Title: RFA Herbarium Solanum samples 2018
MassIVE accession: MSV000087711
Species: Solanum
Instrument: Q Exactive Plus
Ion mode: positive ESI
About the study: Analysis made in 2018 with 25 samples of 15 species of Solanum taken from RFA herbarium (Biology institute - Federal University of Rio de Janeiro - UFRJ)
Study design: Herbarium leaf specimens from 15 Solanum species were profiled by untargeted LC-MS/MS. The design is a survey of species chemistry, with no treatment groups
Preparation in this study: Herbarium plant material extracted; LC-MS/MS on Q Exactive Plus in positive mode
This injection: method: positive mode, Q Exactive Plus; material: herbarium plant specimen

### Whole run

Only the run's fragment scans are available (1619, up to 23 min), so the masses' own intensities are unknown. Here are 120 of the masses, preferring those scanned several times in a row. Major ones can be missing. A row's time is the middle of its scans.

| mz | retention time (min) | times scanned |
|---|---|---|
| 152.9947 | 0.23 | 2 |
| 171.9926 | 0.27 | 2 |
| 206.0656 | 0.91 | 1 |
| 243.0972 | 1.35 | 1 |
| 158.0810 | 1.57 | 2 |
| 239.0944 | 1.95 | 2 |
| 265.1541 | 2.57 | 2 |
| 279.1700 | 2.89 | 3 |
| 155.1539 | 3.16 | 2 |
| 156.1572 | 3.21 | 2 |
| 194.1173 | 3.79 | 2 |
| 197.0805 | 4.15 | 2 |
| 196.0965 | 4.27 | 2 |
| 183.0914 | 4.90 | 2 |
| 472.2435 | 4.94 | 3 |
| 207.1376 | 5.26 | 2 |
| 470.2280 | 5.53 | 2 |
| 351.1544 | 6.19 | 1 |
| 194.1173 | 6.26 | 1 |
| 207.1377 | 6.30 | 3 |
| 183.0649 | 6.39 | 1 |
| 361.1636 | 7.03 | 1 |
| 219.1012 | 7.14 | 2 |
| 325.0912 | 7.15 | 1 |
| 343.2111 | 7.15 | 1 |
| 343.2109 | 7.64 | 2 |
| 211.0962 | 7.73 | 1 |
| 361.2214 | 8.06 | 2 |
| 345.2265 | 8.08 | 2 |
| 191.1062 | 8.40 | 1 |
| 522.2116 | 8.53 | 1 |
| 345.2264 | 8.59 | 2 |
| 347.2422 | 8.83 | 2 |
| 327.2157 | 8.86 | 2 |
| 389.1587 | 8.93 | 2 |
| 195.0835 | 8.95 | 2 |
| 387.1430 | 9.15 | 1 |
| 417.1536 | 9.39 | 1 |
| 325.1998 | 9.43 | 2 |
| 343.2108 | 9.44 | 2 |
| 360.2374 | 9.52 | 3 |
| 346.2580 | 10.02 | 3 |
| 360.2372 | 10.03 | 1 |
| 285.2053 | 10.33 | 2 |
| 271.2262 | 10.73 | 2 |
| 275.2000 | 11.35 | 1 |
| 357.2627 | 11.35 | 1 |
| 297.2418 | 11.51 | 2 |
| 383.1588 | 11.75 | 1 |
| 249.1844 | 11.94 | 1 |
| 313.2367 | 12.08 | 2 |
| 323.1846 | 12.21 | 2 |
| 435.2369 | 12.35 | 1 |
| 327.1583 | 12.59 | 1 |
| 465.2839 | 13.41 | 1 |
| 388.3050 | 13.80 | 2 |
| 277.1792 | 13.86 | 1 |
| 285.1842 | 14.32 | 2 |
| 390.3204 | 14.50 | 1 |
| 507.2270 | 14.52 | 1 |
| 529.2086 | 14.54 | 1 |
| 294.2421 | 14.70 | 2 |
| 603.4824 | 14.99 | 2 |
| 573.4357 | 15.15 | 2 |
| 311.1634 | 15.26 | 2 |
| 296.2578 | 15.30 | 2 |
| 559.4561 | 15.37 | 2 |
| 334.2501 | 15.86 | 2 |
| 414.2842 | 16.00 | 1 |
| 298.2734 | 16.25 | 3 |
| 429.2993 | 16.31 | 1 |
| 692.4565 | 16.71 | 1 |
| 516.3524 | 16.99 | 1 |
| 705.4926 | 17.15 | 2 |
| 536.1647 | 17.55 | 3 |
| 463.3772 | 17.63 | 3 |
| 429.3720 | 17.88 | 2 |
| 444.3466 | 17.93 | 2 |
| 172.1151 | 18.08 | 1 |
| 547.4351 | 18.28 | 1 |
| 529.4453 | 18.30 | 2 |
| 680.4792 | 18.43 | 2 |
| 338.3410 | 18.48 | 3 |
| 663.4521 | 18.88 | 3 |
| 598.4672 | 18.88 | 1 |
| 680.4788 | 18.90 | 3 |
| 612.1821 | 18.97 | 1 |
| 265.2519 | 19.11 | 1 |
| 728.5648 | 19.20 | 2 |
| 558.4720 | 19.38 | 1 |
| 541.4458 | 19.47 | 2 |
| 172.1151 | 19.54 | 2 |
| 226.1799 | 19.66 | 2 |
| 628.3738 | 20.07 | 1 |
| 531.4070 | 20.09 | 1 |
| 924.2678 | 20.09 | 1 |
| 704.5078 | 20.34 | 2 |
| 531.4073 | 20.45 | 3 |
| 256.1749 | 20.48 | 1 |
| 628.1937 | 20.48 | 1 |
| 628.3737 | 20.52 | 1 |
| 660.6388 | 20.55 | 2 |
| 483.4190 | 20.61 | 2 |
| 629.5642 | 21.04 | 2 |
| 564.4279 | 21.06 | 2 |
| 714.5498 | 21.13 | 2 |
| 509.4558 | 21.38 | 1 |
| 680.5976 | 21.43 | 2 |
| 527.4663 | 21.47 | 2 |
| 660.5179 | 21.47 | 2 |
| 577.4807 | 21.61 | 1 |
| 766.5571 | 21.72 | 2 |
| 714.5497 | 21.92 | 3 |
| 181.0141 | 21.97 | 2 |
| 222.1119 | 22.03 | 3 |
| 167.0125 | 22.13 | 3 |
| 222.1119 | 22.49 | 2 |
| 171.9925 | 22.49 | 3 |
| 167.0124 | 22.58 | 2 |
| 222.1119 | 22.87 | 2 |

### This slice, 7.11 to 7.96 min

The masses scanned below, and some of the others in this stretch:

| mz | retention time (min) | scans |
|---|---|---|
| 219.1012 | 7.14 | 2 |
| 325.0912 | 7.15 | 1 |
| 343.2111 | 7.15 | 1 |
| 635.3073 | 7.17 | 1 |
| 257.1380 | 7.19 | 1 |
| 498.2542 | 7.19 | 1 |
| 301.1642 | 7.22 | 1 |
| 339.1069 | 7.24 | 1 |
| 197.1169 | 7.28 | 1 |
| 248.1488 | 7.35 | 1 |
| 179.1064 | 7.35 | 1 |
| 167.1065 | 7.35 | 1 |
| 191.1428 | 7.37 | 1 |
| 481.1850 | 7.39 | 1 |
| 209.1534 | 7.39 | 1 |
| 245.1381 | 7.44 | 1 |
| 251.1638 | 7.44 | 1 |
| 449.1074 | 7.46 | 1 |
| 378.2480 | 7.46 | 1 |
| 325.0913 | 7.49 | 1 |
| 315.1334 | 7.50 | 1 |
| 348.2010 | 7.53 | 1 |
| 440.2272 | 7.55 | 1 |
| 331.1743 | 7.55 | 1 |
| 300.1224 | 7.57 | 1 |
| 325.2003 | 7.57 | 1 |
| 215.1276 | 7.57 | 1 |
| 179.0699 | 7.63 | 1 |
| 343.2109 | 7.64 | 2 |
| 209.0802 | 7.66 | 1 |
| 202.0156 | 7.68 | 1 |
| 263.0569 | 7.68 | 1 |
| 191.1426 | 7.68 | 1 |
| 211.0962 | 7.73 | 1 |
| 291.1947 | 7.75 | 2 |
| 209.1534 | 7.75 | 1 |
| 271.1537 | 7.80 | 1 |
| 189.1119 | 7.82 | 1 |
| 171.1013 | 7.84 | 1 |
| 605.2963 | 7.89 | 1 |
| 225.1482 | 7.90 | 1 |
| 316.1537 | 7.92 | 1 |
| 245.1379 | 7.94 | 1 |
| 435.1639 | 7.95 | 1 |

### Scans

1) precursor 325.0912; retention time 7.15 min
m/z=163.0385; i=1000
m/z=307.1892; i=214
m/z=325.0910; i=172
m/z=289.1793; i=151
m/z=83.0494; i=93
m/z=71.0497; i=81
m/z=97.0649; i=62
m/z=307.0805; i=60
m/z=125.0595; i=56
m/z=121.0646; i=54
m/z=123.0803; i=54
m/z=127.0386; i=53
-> Assigned product ions: 163.0385 C9H7O3+, 97.0649 C6H9O+, 83.0494 C5H7O+, 71.0497 C4H7O+. Ion formula C15H17O8+; adduct and structure open. Estimated probability 1.00.
Possible structures for C15H18O9 [M+H-H2O]+ (probability):
- Caffeic acid hexoside, O=C(C=Cc1ccc(O)c(O)c1)OC1OC(CO)C(O)C(O)C1O (0.08)
- O=CC(OC(=O)C=Cc1ccc(O)c(O)c1)C(O)C(O)C(O)CO (0.05)
- O=C(C=Cc1ccc(O)c(O)c1)OC1C(O)OC(CO)C(O)C1O (0.04)
- something else (0.83)

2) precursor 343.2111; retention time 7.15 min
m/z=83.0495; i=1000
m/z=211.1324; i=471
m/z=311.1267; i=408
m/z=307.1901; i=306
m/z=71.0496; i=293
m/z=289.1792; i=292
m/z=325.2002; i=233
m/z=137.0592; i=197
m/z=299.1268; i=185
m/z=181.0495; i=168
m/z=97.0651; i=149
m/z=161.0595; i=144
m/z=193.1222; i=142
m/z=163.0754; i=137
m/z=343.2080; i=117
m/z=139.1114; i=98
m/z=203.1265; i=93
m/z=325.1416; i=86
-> Fragments: 307.1901 C18H27O4+, 211.1324 C12H19O3+, 83.0495 C5H7O+, 71.0496 C4H7O+. Ion formula C18H31O6+; adduct and structure open. Estimated probability 1.00.

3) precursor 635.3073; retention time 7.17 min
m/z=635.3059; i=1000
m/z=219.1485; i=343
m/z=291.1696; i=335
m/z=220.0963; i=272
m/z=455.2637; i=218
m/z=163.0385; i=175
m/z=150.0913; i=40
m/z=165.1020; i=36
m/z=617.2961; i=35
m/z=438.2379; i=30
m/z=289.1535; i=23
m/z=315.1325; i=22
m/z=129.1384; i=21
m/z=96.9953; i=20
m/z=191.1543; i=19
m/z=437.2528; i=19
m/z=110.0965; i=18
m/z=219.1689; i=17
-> Precursor loses H2O to 617.2961. By mass alone: 165.1020 C9H13N2O+, 150.0913 C9H12NO+, 129.1384 C7H17N2+, 110.0965 C7H12N+. Formula candidates: C34H43N4O8+ 0.08.

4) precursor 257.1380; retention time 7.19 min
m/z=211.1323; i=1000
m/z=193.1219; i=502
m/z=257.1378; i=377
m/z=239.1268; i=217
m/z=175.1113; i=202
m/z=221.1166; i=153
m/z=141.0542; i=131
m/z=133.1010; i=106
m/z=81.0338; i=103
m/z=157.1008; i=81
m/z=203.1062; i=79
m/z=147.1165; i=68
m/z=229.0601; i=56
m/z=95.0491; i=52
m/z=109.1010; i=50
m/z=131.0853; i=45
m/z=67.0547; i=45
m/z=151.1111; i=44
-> C13H21O5+; most likely C13H20O5 as [M+H]+. No structure assigned. Estimated probability 0.82.

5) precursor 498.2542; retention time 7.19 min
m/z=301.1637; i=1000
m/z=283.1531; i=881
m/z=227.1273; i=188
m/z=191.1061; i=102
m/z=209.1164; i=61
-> Fragment formulas: 301.1637 C15H25O6+, 227.1273 C12H19O4+, 209.1164 C12H17O3+, 191.1061 C12H15O2+. C21H40NO12+; most likely C21H36O12 as [M+NH4]+. No structure assigned. Estimated probability 0.97.

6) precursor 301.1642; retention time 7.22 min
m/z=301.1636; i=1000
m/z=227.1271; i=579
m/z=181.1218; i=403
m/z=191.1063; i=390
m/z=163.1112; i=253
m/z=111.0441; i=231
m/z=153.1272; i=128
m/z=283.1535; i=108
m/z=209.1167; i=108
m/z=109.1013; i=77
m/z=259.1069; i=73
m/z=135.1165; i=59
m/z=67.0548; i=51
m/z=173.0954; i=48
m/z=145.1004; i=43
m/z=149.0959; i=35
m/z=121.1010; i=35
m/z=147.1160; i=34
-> Peaks explained: 227.1271 C12H19O4+, 181.1218 C11H17O2+. Ion formula probably C15H25O6+. Estimated probability 0.88.

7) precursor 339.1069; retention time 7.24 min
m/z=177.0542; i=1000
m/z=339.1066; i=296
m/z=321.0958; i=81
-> Assigned product ions: 321.0958 C16H17O7+, 177.0542 C10H9O3+. Ion formula C16H19O8+; adduct and structure open. Estimated probability 1.00.

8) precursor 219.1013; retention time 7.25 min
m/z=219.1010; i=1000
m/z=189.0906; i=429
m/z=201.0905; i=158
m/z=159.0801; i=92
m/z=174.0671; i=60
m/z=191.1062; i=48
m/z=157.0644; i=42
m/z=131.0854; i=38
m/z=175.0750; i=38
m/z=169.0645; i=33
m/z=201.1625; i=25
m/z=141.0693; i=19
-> Fragment formulas: 201.0905 C13H13O2+, 191.1062 C12H15O2+, 189.0906 C12H13O2+, 159.0801 C11H11O+. Ion formula C13H15O3+; adduct and structure open. Estimated probability 1.00.

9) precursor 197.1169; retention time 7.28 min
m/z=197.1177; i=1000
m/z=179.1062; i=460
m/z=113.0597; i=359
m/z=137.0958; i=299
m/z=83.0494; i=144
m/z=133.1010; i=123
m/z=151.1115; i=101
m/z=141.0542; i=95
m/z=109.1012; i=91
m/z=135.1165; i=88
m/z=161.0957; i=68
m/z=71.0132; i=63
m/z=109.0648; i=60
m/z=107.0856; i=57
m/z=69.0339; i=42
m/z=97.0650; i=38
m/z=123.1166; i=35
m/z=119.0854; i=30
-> Fragment formulas: 179.1062 C11H15O2+, 137.0958 C9H13O+, 113.0597 C6H9O2+. Ion formula C11H17O3+; adduct and structure open. Estimated probability 1.00.

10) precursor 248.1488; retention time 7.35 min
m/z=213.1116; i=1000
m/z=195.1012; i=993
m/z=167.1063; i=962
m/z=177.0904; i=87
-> Peaks explained: 213.1116 C11H17O4+, 195.1012 C11H15O3+, 177.0904 C11H13O2+, 167.1063 C10H15O2+. C11H22NO5+; most likely C11H18O5 as [M+NH4]+. No structure assigned. Estimated probability 0.98.
Possible structures for C11H18O5 [M+NH4]+ (probability):
- 4-oxoundecanedioic acid, O=C(O)CCCCCCC(=O)CCC(=O)O (in silico) (0.13)
- 6-oxoundecanedioic acid, O=C(O)CCCCC(=O)CCCCC(=O)O (0.04)
- 5-oxoundecanedioic acid, O=C(O)CCCCCC(=O)CCCC(=O)O (0.03)
- something else (0.80)

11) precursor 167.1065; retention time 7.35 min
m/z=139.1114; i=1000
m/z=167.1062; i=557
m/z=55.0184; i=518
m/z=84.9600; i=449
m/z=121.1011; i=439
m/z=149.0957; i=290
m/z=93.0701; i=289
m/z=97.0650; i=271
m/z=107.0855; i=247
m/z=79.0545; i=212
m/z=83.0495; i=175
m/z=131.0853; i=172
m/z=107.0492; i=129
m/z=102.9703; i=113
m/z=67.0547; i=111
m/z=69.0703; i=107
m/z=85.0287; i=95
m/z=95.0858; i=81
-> Fragments: 149.0957 C10H13O+, 139.1114 C9H15O+, 121.1011 C9H13+, 55.0184 C3H3O+. Ion formula C10H15O2+; adduct and structure open. Estimated probability 1.00.

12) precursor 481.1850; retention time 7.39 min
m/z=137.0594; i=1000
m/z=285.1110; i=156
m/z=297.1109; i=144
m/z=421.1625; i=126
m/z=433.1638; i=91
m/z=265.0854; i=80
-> Ion formula probably C27H29O8+. Estimated probability 0.86.

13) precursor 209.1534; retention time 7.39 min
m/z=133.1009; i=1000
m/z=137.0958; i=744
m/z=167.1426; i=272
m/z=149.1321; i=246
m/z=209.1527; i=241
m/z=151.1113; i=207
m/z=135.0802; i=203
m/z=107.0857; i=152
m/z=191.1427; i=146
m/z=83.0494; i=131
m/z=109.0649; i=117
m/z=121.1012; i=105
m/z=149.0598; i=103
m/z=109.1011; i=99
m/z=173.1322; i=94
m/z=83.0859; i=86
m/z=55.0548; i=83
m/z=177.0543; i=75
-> Ion formula C13H21O2+; adduct and structure open. Estimated probability 1.00.

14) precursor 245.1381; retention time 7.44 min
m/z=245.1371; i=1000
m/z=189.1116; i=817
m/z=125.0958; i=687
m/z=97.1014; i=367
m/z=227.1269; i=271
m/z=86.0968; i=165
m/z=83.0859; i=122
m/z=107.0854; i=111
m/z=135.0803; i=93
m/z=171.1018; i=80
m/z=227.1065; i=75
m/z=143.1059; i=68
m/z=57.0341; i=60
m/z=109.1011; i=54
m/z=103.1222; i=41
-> Fragment formulas: 189.1116 C9H17O4+, 125.0958 C8H13O+, 97.1014 C7H13+. Ion C12H21O5+; neutral C12H20O5, RDBE 3; structure open.

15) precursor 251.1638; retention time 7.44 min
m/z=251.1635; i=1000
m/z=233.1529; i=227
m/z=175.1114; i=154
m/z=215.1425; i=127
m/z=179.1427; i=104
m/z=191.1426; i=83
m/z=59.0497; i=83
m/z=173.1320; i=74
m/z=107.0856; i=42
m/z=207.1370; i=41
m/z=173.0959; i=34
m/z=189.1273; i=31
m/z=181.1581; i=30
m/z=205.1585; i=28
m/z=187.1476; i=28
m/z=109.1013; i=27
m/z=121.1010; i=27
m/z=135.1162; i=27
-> Assigned ions: 233.1529 C15H21O2+, 215.1425 C15H19O+, 191.1426 C13H19O+, 179.1427 C12H19O+, 175.1114 C12H15O+, 59.0497 C3H7O+. C15H23O3+; most likely C15H22O3 as [M+H]+. No structure assigned. Estimated probability 0.82.

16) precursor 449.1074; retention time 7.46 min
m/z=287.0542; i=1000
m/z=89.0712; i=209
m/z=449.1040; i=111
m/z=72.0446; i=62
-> Ion formula C21H21O11+; adduct and structure open. Estimated probability 0.96.

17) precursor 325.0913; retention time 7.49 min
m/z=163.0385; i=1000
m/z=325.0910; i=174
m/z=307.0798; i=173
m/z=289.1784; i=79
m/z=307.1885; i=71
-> Ion formula C15H17O8+; adduct and structure open. Estimated probability 1.00.
Possible structures for C15H18O9 [M+H-H2O]+ (probability):
- Caffeic acid hexoside, O=C(C=Cc1ccc(O)c(O)c1)OC1OC(CO)C(O)C(O)C1O (0.08)
- O=CC(OC(=O)C=Cc1ccc(O)c(O)c1)C(O)C(O)C(O)CO (0.05)
- O=C(C=Cc1ccc(O)c(O)c1)OC1C(O)OC(CO)C(O)C1O (0.04)
- something else (0.83)

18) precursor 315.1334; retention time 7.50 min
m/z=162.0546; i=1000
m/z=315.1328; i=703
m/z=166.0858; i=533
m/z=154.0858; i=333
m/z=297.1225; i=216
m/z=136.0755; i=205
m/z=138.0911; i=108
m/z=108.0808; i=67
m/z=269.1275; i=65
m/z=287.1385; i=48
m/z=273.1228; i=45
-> Assigned ions: 166.0858 C9H12NO2+, 162.0546 C9H8NO2+. C17H19N2O4+; most likely C17H18N2O4 as [M+H]+. No structure assigned. Estimated probability 0.87.

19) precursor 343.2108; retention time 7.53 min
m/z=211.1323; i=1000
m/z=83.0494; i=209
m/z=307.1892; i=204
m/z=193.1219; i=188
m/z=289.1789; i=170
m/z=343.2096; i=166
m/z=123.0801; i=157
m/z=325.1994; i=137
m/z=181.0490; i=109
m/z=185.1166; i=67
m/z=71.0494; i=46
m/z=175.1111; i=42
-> Assigned product ions: 211.1323 C12H19O3+, 83.0494 C5H7O+. Ion formula C18H31O6+; adduct and structure open. Estimated probability 1.00.

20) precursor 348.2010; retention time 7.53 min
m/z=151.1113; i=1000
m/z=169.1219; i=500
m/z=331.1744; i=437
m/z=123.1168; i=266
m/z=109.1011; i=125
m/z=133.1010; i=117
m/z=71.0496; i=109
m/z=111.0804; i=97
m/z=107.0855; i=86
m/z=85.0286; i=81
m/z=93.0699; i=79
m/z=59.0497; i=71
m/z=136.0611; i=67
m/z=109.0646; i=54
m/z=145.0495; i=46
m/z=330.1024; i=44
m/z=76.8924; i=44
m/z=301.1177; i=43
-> Assigned ions: 331.1744 C16H27O7+, 169.1219 C10H17O2+, 151.1113 C10H15O+, 133.1010 C10H13+, 123.1168 C9H15+, 109.1011 C8H13+. C16H30NO7+; most likely C16H26O7 as [M+NH4]+. No structure assigned. Estimated probability 0.99.
Possible structures for C16H26O7 [M+NH4]+ (probability):
- Picrocrocin, CC1=C(C=O)C(C)(C)CC(OC2OC(CO)C(O)C(O)C2O)C1 (0.23)
- Iridodial glucoside, CC1=COC(OC2OC(CO)C(O)C(O)C2O)C2C(C)CCC12 (0.06)
- something else (0.71)

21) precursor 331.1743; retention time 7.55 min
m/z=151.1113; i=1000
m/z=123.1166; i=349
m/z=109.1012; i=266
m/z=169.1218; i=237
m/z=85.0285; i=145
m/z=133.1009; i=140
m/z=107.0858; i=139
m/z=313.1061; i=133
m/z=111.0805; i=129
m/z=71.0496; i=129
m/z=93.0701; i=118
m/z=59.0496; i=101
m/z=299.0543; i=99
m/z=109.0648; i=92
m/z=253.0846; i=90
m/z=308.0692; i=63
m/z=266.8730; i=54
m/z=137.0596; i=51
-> Elutes with scan 20, and together they fit one molecule, C16H26O7, as [M+NH4]+ there and [M+H]+ here. So this ion is probably C16H27O7+.

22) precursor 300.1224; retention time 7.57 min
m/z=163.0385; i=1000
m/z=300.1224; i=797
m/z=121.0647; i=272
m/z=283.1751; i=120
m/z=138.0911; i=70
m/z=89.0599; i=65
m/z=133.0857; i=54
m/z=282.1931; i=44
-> Fragment formulas: 163.0385 C9H7O3+, 138.0911 C8H12NO+, 121.0647 C8H9O+. Ion formula C17H18NO4+; adduct and structure open. Estimated probability 1.00. Class: Cinnamic acids and derivatives.

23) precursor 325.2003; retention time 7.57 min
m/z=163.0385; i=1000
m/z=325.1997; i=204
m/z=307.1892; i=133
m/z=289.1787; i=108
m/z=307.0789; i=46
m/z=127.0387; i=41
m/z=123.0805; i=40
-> Fragment formulas: 307.1892 C18H27O4+, 289.1787 C18H25O3+, 163.0385 C9H7O3+, 127.0387 C6H7O3+. Ion formula probably C18H29O5+. Estimated probability 0.70.

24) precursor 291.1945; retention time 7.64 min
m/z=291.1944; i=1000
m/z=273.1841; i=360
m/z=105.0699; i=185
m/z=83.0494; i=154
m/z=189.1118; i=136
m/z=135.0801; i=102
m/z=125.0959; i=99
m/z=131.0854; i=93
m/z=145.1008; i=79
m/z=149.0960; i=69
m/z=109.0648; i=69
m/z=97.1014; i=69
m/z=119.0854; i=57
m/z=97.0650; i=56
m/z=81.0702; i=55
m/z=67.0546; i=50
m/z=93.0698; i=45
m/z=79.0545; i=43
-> Fragments: 273.1841 C18H25O2+, 135.0801 C9H11O+, 105.0699 C8H9+. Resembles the [M+H-2H2O]+ spectrum of FA 18:2;O3 (m/z 293.2111); the precursor differs by -H2. Ion formula C18H27O3+. The scaffold is a hypothesis.

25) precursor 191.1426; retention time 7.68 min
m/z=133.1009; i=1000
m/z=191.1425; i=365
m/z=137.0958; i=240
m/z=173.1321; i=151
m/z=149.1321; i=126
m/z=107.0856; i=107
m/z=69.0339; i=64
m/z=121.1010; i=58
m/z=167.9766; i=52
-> Fragments: 173.1321 C13H17+, 149.1321 C11H17+, 137.0958 C9H13O+, 133.1009 C10H13+. Ion formula C13H19O+; adduct and structure open. Estimated probability 1.00.

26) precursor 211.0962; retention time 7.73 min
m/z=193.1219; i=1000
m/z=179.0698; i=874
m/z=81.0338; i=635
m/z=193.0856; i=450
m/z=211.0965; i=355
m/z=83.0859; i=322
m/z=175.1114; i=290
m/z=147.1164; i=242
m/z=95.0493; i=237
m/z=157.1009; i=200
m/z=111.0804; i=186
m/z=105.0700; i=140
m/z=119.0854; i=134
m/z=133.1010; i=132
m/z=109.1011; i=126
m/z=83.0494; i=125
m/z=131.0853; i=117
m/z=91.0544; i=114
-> Precursor loses H2O to 193.0856, CH4O to 179.0698. Ion formula probably C11H15O4+. This spectrum alone may not be enough to confirm it. Estimated probability 0.84.

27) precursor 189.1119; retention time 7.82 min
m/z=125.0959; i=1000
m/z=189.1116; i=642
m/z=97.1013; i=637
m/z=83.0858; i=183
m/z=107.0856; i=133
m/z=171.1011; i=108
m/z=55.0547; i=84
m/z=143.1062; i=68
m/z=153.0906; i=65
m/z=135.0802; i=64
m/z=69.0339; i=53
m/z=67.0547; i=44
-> Peaks explained: 125.0959 C8H13O+, 107.0856 C8H11+, 97.1013 C7H13+, 83.0858 C6H11+. Ion formula C9H17O4+; adduct and structure open. Estimated probability 1.00.

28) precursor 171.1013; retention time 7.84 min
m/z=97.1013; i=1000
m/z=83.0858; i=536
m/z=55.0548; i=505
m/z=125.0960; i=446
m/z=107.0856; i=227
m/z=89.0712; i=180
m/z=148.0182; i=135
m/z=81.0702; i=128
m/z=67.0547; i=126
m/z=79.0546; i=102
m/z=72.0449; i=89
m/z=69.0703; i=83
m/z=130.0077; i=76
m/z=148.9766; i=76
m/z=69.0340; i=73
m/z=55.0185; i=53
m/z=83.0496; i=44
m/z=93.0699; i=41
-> Assigned ions: 125.0960 C8H13O+, 97.1013 C7H13+, 83.0858 C6H11+, 55.0548 C4H7+. Ion formula C9H15O3+; adduct and structure open. Estimated probability 1.00.

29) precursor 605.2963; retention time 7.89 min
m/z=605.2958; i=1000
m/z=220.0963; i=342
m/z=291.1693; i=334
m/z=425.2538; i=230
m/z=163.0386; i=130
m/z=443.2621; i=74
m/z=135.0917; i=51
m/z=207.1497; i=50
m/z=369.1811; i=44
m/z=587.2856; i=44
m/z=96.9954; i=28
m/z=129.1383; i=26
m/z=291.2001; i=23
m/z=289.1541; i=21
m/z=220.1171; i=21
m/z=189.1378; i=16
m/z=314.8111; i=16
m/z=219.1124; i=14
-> Precursor loses H2O to 587.2856. Assigned product ions: 291.1693 C16H23N2O3+, 220.0963 C12H14NO3+, 163.0386 C9H7O3+. Ion formula probably C33H41N4O7+. Estimated probability 0.55.

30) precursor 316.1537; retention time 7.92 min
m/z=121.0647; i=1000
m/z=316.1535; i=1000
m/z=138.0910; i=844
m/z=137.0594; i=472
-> Assigned ions: 138.0910 C8H12NO+, 137.0594 C8H9O2+, 121.0647 C8H9O+. C18H22NO4+; most likely C18H21NO4 as [M+H]+. No structure assigned. Estimated probability 0.99.
Possible structures for C18H21NO4 [M+H]+ (probability):
- n-dihydroferuloyltyramine, COc1cc(CCC(=O)NCCc2ccc(O)cc2)ccc1O (0.46)
- something else (0.54)

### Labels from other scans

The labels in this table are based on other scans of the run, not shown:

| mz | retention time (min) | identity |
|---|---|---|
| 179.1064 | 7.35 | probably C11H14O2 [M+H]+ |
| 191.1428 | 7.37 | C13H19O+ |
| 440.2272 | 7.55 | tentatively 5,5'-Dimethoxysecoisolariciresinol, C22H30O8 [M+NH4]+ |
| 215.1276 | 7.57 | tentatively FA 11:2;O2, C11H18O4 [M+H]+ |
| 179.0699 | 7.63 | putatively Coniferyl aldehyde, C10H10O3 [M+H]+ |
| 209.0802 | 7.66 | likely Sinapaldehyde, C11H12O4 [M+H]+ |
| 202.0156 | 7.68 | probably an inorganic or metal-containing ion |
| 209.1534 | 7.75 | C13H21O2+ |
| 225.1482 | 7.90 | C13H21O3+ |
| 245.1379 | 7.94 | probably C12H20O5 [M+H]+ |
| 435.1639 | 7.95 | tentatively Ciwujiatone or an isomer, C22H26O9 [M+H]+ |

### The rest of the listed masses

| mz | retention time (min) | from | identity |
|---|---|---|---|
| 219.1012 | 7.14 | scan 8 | C13H15O3+ |
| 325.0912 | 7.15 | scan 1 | C15H17O8+ |
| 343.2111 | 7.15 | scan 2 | C18H31O6+ |
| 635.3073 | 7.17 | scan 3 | unassigned |
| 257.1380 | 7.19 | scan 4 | probably C13H20O5 [M+H]+ |
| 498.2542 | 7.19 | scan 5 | probably C21H36O12 [M+NH4]+ |
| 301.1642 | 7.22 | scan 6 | tentatively C15H25O6+ |
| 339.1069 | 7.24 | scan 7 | C16H19O8+ |
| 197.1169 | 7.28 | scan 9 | C11H17O3+ |
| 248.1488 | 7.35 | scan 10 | probably C11H18O5 [M+NH4]+ |
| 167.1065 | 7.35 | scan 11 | C10H15O2+ |
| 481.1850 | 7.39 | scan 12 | tentatively C27H29O8+ |
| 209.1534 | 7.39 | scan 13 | C13H21O2+ |
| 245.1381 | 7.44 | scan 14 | C12H21O5+ |
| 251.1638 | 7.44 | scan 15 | probably C15H22O3 [M+H]+ |
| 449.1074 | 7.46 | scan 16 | C21H21O11+ |
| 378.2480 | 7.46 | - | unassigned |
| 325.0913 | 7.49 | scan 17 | C15H17O8+ |
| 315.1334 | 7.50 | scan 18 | probably C17H18N2O4 [M+H]+ |
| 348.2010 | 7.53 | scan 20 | probably C16H26O7 [M+NH4]+ |
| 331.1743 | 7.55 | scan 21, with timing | probably [M+H]+ of the molecule that gives 348.2010 (C16H26O7) |
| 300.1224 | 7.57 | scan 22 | C17H18NO4+ |
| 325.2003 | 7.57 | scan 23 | tentatively C18H29O5+ |
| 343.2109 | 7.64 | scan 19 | C18H31O6+ |
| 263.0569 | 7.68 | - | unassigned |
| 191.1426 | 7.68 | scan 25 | C13H19O+ |
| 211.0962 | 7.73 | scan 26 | tentatively C11H15O4+ |
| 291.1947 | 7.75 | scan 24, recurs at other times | C18H27O3+ (perhaps background, or a peak's tail) |
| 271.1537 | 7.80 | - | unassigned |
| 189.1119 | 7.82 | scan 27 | C9H17O4+ |
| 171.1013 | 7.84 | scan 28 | C9H15O3+ |
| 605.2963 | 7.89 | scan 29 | tentatively C33H41N4O7+ |
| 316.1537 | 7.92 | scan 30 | probably C18H21NO4 [M+H]+ |

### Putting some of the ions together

- At 7.53 min, 2 masses probably come from one molecule, C16H26O7: 348.2010 [M+NH4]+ and 331.1743 [M+H]+.